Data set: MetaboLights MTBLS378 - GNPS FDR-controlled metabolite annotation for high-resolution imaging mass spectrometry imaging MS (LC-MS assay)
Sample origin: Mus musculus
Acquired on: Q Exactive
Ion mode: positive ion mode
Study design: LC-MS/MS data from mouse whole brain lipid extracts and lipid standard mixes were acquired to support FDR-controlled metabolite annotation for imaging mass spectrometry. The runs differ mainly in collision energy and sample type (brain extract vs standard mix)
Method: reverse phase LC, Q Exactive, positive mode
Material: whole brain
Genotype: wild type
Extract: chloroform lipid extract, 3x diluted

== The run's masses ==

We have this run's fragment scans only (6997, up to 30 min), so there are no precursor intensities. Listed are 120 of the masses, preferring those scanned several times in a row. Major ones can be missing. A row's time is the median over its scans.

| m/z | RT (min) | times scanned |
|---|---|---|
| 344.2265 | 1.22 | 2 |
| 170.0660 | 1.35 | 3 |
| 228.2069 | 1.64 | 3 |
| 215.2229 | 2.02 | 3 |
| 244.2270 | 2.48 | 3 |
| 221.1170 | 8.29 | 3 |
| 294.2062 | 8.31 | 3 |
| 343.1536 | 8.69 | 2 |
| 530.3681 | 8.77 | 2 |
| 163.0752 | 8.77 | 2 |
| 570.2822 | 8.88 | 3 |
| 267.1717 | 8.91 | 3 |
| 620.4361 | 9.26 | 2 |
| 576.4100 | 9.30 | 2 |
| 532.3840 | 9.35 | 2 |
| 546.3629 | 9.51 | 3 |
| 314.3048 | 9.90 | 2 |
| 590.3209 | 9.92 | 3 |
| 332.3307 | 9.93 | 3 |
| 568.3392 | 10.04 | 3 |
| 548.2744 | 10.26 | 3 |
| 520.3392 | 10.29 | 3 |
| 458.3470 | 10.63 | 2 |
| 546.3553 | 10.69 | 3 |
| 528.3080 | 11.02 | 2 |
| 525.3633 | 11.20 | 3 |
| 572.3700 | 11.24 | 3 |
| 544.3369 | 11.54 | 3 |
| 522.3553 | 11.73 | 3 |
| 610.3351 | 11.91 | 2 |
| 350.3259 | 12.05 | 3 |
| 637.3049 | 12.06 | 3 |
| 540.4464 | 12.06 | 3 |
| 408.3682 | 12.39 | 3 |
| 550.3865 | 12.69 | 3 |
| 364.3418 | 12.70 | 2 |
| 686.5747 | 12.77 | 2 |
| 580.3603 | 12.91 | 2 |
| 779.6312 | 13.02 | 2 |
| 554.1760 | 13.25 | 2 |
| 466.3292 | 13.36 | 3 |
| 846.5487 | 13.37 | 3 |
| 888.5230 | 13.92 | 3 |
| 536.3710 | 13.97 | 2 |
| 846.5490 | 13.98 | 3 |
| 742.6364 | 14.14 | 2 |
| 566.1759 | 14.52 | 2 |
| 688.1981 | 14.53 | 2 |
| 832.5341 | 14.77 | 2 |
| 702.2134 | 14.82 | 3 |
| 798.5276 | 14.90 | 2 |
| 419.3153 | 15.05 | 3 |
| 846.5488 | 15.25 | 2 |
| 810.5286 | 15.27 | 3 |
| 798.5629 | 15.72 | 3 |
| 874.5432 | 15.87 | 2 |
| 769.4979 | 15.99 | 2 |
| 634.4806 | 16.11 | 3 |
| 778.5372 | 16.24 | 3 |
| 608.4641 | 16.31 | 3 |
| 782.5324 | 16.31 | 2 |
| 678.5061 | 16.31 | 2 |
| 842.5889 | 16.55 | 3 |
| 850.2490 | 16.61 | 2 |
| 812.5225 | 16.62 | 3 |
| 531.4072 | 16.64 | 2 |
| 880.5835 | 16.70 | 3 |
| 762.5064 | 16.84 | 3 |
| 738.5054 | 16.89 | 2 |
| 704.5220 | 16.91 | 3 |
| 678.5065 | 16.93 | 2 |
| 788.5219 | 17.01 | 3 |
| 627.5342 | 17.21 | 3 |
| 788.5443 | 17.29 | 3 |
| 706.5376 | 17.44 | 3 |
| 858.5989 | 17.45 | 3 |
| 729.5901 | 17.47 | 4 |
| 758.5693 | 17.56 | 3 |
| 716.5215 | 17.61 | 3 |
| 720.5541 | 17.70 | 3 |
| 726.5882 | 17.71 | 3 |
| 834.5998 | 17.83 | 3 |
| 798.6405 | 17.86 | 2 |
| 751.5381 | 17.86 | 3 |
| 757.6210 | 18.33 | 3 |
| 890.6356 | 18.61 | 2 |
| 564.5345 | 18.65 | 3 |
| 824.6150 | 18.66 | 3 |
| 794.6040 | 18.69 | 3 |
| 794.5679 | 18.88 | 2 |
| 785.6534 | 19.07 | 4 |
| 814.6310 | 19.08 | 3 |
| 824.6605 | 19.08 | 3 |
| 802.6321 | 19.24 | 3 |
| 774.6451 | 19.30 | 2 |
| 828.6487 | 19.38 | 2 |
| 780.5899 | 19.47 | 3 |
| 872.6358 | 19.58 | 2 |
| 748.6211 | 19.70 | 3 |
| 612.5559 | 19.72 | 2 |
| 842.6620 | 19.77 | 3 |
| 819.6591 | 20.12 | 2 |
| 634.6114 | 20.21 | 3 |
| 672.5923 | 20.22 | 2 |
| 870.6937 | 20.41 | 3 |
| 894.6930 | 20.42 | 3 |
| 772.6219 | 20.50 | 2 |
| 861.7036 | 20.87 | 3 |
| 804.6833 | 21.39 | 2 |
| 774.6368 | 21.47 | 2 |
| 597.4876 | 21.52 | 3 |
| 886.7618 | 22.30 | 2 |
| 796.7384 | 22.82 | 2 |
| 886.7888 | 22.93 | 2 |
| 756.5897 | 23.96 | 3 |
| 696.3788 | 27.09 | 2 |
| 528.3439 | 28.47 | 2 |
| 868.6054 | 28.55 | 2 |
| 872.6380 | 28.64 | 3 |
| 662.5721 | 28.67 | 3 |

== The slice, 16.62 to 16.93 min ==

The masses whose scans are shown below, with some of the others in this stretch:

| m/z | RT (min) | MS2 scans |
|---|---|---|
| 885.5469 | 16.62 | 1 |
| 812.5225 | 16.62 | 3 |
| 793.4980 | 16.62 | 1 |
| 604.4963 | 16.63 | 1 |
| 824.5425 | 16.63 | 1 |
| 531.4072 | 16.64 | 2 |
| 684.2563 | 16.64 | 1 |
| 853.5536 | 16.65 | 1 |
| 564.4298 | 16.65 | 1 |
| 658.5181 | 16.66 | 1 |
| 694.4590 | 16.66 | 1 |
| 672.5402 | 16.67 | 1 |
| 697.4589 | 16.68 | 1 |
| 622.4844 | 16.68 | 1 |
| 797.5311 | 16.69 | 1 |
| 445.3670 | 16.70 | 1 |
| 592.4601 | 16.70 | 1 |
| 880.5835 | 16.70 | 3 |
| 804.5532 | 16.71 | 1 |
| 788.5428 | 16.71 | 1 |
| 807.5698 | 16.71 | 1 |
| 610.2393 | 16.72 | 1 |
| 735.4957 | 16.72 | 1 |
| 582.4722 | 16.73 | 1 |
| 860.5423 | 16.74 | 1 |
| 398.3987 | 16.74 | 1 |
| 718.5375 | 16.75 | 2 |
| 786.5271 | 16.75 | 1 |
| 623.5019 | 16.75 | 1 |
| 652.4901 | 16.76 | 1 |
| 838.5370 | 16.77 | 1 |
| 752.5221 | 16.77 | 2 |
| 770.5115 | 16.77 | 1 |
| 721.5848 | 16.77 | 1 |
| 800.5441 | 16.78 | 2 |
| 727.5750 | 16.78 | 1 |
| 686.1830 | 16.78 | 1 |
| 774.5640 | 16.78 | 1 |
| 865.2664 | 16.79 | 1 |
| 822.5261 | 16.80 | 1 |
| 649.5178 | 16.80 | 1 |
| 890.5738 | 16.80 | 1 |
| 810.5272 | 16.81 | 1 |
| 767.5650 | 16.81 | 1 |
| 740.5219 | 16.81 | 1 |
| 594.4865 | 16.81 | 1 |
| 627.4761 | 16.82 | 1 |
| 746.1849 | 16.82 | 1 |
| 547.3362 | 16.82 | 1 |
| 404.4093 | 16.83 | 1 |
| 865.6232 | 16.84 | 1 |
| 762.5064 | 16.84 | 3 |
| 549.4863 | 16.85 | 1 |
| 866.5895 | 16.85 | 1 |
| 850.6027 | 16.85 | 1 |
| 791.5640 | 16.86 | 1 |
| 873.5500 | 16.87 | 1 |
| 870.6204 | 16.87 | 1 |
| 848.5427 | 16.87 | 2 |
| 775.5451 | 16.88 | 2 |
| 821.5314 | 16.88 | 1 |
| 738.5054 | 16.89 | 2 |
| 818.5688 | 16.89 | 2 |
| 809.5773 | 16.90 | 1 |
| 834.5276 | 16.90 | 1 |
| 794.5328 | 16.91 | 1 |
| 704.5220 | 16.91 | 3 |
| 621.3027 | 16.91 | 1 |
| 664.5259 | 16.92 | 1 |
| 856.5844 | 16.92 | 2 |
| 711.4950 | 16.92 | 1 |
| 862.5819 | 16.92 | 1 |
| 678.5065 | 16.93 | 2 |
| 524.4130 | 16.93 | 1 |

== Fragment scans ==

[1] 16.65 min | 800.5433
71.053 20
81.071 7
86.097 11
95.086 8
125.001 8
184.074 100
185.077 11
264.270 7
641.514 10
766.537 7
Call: Tentative composition C43H79NO10P+.
Assigned peaks: 81.071 C6H9+ | 86.097 C5H12N+ | 95.086 C7H11+ | 125.001 C2H6O4P+ | 264.270 C18H34N+ | 641.514 C34H74O8P+

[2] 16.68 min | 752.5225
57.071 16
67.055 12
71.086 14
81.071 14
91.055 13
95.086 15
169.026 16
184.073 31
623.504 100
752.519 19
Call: Tentative composition C42H75NO8P+. Class: Glycerophospholipids.
Assigned peaks: 57.071 C4H9+ | 67.055 C5H7+ | 71.086 C5H11+ | 81.071 C6H9+ | 91.055 C7H7+ | 95.086 C7H11+ | 169.026 C4H10O5P+ | 752.519 precursor

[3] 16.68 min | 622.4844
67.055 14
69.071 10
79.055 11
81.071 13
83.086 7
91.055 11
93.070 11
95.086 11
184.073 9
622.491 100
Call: Small ions: 95.086 C7H11+, 93.070 C7H9+, 91.055 C7H7+, 83.086 C6H11+, 81.071 C6H9+, 79.055 C6H7+, 69.071 C5H9+, 67.055 C5H7+. Possible markers: 91.055 (benzyl or tropylium). Tentative formulas, best first: C40H64NO4+, score 0.31. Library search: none.

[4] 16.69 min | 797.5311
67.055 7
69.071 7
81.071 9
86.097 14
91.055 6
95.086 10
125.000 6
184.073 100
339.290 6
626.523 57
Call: Small ions: 95.086 C7H11+, 91.055 C7H7+, 86.097 C5H12N+, 81.071 C6H9+, 69.071 C5H9+, 67.055 C5H7+. No confident formula. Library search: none.

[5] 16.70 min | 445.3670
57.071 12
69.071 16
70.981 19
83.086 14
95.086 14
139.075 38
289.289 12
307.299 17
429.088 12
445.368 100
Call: C29H49O3+; most likely C29H48O3 as [M+H]+. No structure assigned.
Assigned peaks: 57.071 C4H9+ | 69.071 C5H9+ | 83.086 C6H11+ | 95.086 C7H11+ | 139.075 C8H11O2+ | 445.368 precursor
Ranked candidates for C29H48O3 [M+H]+: CCCCCCCCCCCCCCCCCCC=CC(=O)c1ccc(OC)c(OC)c1 (in silico), p=19% | not listed, p=81%

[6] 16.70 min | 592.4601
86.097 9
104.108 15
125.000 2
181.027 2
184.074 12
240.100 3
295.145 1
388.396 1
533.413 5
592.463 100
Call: Small ions: 104.108 C5H14NO+, 86.097 C5H12N+. Possible markers: 104.108 (choline). No confident formula. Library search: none.

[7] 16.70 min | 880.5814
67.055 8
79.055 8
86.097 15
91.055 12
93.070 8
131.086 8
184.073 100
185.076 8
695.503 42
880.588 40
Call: Fragments are those of a phosphatidylcholine. Mass fits PC 44:11, C52H82NO8P, as [M+H]+.
Assigned peaks: 67.055 C5H7+ | 79.055 C6H7+ | 86.097 C5H12N+ | 91.055 C7H7+ | 93.070 C7H9+ | 131.086 C10H11+ | 695.503 C40H72O7P+ | 880.588 precursor

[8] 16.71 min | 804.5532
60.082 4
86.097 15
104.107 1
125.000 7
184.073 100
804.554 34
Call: Level 3: PC 38:7 | C46H78NO8P | [M+H]+.
Assigned peaks: 86.097 C5H12N+ | 125.000 C2H6O4P+ | 804.554 precursor

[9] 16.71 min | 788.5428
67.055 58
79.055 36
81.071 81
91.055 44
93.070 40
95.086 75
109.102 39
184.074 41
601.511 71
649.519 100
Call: C42H79NO10P+; most likely C42H78NO10P as [M+H]+. No structure assigned.
Assigned peaks: 67.055 C5H7+ | 79.055 C6H7+ | 81.071 C6H9+ | 91.055 C7H7+ | 93.070 C7H9+ | 95.086 C7H11+ | 109.102 C8H13+ | 649.519 C36H74O7P+

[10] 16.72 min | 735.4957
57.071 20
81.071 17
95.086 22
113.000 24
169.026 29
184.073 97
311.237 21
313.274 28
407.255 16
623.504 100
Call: Small ions: 95.086 C7H11+, 81.071 C6H9+, 57.071 C4H9+. No confident formula. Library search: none.

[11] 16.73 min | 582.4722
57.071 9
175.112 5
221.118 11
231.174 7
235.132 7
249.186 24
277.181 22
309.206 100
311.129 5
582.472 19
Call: Tentative composition C34H64NO6+.
Assigned peaks: 57.071 C4H9+ | 175.112 C12H15O+ | 221.118 C13H17O3+ | 249.186 C16H25O2+ | 277.181 C17H25O3+ | 309.206 C18H29O4+ | 582.472 precursor

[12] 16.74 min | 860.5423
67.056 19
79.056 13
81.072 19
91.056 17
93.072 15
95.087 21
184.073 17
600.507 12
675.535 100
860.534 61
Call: Fragments are those of a phosphatidylserine. Mass fits PS 42:8, C48H78NO10P, as [M+H]+.

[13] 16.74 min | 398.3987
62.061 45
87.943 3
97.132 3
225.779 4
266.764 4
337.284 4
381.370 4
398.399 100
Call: NAE 23:0, C25H51NO2, [M+H]+; N-acylethanolamine by its class-specific fragments.
Assigned peaks: 62.061 C2H8NO+ | 398.399 precursor

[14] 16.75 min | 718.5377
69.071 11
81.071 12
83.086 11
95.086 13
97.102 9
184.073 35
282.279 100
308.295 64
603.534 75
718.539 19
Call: The ion is C39H77NO8P+. Class: Glycerophospholipids.
Assigned peaks: 69.071 C5H9+ | 81.071 C6H9+ | 83.086 C6H11+ | 95.086 C7H11+ | 97.102 C7H13+ | 282.279 C18H36NO+ | 308.295 C20H38NO+ | 718.539 precursor

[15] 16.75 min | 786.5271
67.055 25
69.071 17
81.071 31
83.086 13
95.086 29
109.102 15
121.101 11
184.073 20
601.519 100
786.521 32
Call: Level 3: PS 36:3 | C42H76NO10P | [M+H]+.
Assigned peaks: 67.055 C5H7+ | 69.071 C5H9+ | 81.071 C6H9+ | 83.086 C6H11+ | 95.086 C7H11+ | 109.102 C8H13+ | 121.101 C9H13+

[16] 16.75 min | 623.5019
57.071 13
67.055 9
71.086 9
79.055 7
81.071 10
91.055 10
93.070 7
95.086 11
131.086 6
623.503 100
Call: Tentative composition C41H67O4+.
Assigned peaks: 57.071 C4H9+ | 67.055 C5H7+ | 71.086 C5H11+ | 79.055 C6H7+ | 81.071 C6H9+ | 91.055 C7H7+ | 93.070 C7H9+ | 95.086 C7H11+ | 131.086 C10H11+ | 623.503 precursor

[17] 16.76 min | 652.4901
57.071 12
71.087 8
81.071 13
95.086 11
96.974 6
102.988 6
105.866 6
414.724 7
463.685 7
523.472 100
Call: Tentative composition C34H71NO8P+.
Assigned peaks: 57.071 C4H9+ | 71.087 C5H11+ | 81.071 C6H9+ | 95.086 C7H11+ | 523.472 C33H63O4+
Ranked candidates for C34H67O8P [M+NH4]+: CCCCCCCCCCCCCCC(=O)OCC(COP(=O)(O)OC)OC(=O)CCCCCCCCCCCCCC, p=16% | CCCCCCCCCCCCCCCC(=O)OCC(COP(=O)(O)OC)OC(=O)CCCCCCCCCCCCC, p=4% | not listed, p=80%

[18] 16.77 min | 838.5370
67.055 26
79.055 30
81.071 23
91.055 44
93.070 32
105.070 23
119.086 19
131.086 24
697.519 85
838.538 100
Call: phosphatidylethanolamine; PE 44:11; C49H76NO8P; [M+H]+.
Assigned peaks: 67.055 C5H7+ | 79.055 C6H7+ | 81.071 C6H9+ | 91.055 C7H7+ | 93.070 C7H9+ | 105.070 C8H9+ | 119.086 C9H11+ | 131.086 C10H11+ | 838.538 precursor

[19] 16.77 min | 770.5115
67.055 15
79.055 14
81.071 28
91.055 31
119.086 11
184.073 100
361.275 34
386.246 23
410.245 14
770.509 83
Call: Small ions: 119.086 C9H11+, 91.055 C7H7+, 81.071 C6H9+, 79.055 C6H7+, 67.055 C5H7+. Possible markers: 91.055 (benzyl or tropylium). No confident formula. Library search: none.

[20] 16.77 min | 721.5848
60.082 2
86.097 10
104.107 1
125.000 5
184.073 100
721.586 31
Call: Tentative formulas, best first: C39H82N2O7P+, score 0.76. If right, neutral C39H81N2O7P, [M+H]+. If C39H82N2O7P+: assigned product ions: 125.000 C2H6O4P+, 86.097 C5H12N+. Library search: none.

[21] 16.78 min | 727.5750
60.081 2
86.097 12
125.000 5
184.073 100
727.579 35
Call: C41H80N2O6P+; most likely C41H79N2O6P as [M+H]+. No structure assigned.
Assigned peaks: 86.097 C5H12N+ | 125.000 C2H6O4P+ | 727.579 precursor

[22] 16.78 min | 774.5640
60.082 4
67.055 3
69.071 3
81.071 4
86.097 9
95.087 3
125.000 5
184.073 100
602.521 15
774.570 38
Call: C42H81NO9P+; most likely C42H80NO9P as [M+H]+. No structure assigned.
Assigned peaks: 86.097 C5H12N+ | 125.000 C2H6O4P+ | 774.570 precursor

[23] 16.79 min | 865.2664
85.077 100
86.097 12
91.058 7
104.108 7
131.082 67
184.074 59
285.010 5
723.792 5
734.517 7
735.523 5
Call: Small ions: 131.082 C5H11N2O2+, 104.108 C5H14NO+, 86.097 C5H12N+, 85.077 C4H9N2+. No confident formula. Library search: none.

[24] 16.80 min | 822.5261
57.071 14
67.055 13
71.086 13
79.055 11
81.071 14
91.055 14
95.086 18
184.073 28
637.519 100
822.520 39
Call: [M+H]+ of PS 39:6, C45H76NO10P (rule-based lipid annotation).
Assigned peaks: 57.071 C4H9+ | 67.055 C5H7+ | 71.086 C5H11+ | 79.055 C6H7+ | 81.071 C6H9+ | 91.055 C7H7+ | 95.086 C7H11+

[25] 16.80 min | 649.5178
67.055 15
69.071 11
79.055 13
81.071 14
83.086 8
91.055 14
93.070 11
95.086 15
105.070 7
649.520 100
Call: C43H69O4+; most likely C43H70O5 as [M+H-H2O]+. No structure assigned. Class: Glycerolipids.
Assigned peaks: 67.055 C5H7+ | 69.071 C5H9+ | 79.055 C6H7+ | 81.071 C6H9+ | 83.086 C6H11+ | 91.055 C7H7+ | 93.070 C7H9+ | 95.086 C7H11+ | 105.070 C8H9+ | 649.520 precursor

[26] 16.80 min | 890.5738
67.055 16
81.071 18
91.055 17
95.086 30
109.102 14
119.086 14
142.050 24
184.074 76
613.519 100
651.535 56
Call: Tentative composition C46H85NO13P+.
Assigned peaks: 67.055 C5H7+ | 81.071 C6H9+ | 91.055 C7H7+ | 95.086 C7H11+ | 109.102 C8H13+ | 119.086 C9H11+ | 613.519 C40H69O4+

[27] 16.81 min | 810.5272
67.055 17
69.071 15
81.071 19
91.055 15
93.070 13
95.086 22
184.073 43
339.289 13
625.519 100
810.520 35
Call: phosphatidylserine; PS 38:5; C44H76NO10P; [M+H]+. Sum composition; the individual chains are not resolved.
Assigned peaks: 67.055 C5H7+ | 69.071 C5H9+ | 81.071 C6H9+ | 91.055 C7H7+ | 93.070 C7H9+ | 95.086 C7H11+ | 339.289 C21H39O3+

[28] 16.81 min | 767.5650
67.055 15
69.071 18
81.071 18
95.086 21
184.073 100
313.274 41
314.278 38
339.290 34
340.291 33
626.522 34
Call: Small ions: 95.086 C7H11+, 81.071 C6H9+, 69.071 C5H9+, 67.055 C5H7+. No confident formula. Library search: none.

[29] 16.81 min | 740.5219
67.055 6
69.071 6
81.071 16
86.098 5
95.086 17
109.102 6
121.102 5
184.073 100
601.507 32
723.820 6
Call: The ion is C41H75NO8P+. Class: Glycerophospholipids.
Assigned peaks: 67.055 C5H7+ | 69.071 C5H9+ | 81.071 C6H9+ | 86.098 C5H12N+ | 95.086 C7H11+ | 109.102 C8H13+ | 121.102 C9H13+

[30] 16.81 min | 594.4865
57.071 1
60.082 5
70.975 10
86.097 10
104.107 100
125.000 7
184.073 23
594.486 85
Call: The ion is C32H69NO6P+. Class: Glycerophospholipids.
Assigned peaks: 60.082 C3H10N+ | 86.097 C5H12N+ | 104.107 C5H14NO+ | 125.000 C2H6O4P+ | 594.486 precursor

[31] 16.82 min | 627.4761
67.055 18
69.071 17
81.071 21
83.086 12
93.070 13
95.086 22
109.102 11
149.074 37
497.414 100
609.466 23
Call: Small ions: 109.102 C8H13+, 95.086 C7H11+, 93.070 C7H9+, 83.086 C6H11+, 81.071 C6H9+, 69.071 C5H9+, 67.055 C5H7+. Tentative formulas, best first: C35H67N2O5S+, score 0.10. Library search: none.

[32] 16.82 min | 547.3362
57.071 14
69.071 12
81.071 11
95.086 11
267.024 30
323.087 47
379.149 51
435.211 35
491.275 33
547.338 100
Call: Mass differences fit C4H8 to 491.275. Small ions: 95.086 C7H11+, 81.071 C6H9+, 69.071 C5H9+. No confident formula. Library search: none.

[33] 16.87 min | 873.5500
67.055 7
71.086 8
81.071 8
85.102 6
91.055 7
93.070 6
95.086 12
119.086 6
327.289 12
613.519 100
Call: Probably PI 37:4, C46H81O13P, as [M+H]+.
Assigned peaks: 67.055 C5H7+ | 71.086 C5H11+ | 81.071 C6H9+ | 85.102 C6H13+ | 91.055 C7H7+ | 93.070 C7H9+ | 95.086 C7H11+ | 119.086 C9H11+ | 613.519 C40H69O4+

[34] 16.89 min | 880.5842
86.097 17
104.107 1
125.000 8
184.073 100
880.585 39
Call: Tentative composition C52H83NO8P+.
Assigned peaks: 86.097 C5H12N+ | 125.000 C2H6O4P+ | 880.585 precursor

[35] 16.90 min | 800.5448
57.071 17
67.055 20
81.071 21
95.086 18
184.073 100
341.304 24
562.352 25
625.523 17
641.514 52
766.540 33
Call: Small ions: 95.086 C7H11+, 81.071 C6H9+, 67.055 C5H7+. No confident formula. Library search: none.

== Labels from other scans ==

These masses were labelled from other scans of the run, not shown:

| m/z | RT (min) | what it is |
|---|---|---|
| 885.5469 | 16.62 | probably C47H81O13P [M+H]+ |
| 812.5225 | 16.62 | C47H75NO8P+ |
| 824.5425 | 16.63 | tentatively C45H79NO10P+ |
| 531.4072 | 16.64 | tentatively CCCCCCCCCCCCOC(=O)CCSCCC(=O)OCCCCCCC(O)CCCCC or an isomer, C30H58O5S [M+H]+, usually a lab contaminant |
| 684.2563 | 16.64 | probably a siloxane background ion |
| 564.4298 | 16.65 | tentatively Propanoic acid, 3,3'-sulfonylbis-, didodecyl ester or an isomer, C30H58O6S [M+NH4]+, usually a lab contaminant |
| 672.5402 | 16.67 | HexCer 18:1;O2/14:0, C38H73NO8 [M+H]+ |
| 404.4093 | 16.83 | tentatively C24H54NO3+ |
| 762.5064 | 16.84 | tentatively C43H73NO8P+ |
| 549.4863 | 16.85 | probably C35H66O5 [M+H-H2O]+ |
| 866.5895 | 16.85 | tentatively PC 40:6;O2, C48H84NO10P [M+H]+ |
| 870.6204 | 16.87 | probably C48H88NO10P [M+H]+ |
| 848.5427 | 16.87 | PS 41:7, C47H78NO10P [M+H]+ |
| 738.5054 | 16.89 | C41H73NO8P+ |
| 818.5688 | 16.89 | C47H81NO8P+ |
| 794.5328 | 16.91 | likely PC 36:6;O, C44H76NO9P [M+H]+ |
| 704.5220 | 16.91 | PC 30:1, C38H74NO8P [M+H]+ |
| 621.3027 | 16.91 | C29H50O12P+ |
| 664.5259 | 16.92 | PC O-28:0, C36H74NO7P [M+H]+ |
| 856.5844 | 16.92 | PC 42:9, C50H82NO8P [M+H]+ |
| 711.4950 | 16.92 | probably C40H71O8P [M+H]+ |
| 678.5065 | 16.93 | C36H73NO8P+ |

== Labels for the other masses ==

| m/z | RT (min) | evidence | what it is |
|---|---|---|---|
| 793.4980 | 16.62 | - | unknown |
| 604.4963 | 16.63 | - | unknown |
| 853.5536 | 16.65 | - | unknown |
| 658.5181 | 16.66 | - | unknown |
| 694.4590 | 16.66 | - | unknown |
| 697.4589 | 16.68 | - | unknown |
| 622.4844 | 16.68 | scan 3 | unknown |
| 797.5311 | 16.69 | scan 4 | unknown |
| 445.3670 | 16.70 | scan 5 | probably C29H48O3 [M+H]+ |
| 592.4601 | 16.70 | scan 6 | unknown |
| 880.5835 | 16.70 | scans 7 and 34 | PC 44:11, C52H82NO8P [M+H]+ |
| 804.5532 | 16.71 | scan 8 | PC 38:7, C46H78NO8P [M+H]+ |
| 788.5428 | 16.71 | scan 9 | probably C42H78NO10P [M+H]+ |
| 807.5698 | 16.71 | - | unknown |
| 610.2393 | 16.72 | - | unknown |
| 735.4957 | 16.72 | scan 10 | unknown |
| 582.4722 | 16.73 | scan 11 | tentatively C34H64NO6+ |
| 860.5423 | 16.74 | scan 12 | PS 42:8, C48H78NO10P [M+H]+ |
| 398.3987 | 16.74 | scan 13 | NAE 23:0, C25H51NO2 [M+H]+ |
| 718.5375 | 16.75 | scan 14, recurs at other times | C39H77NO8P+ (perhaps background, or a peak's tail) |
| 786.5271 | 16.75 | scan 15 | PS 36:3, C42H76NO10P [M+H]+ |
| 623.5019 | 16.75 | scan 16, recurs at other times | tentatively C41H67O4+ (perhaps background, or a peak's tail) |
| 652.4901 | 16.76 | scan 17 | tentatively C34H71NO8P+ |
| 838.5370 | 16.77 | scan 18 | PE 44:11, C49H76NO8P [M+H]+ |
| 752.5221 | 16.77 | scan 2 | tentatively C42H75NO8P+ |
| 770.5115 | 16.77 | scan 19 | unknown |
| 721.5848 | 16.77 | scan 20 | unknown |
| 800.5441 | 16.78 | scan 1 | tentatively C43H79NO10P+ |
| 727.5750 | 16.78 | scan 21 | probably C41H79N2O6P [M+H]+ |
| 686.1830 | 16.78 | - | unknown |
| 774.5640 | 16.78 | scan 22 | probably C42H80NO9P [M+H]+ |
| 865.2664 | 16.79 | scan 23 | unknown |
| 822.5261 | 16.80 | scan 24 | PS 39:6, C45H76NO10P [M+H]+ |
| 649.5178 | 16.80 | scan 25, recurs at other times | probably C43H70O5 [M+H-H2O]+ (perhaps background, or a peak's tail) |
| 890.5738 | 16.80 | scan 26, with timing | probably [M+NH4]+ of the molecule that gives 873.5500 (likely PI 37:4) |
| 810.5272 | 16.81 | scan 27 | PS 38:5, C44H76NO10P [M+H]+ |
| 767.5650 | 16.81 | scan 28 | unknown |
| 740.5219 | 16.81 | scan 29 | C41H75NO8P+ |
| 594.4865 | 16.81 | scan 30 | C32H69NO6P+ |
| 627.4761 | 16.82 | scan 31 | unknown |
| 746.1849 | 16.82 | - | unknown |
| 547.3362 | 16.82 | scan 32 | unknown |
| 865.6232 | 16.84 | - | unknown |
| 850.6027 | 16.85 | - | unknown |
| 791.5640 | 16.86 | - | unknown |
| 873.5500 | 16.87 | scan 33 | likely PI 37:4, C46H81O13P [M+H]+ |
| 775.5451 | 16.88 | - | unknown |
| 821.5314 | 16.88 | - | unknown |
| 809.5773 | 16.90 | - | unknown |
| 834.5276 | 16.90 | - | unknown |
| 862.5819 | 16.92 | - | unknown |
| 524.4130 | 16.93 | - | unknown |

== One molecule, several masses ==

- At 16.87 min, 2 masses probably come from one molecule, likely PI 37:4 (C46H81O13P): 873.5500 [M+H]+ and 890.5738 [M+NH4]+.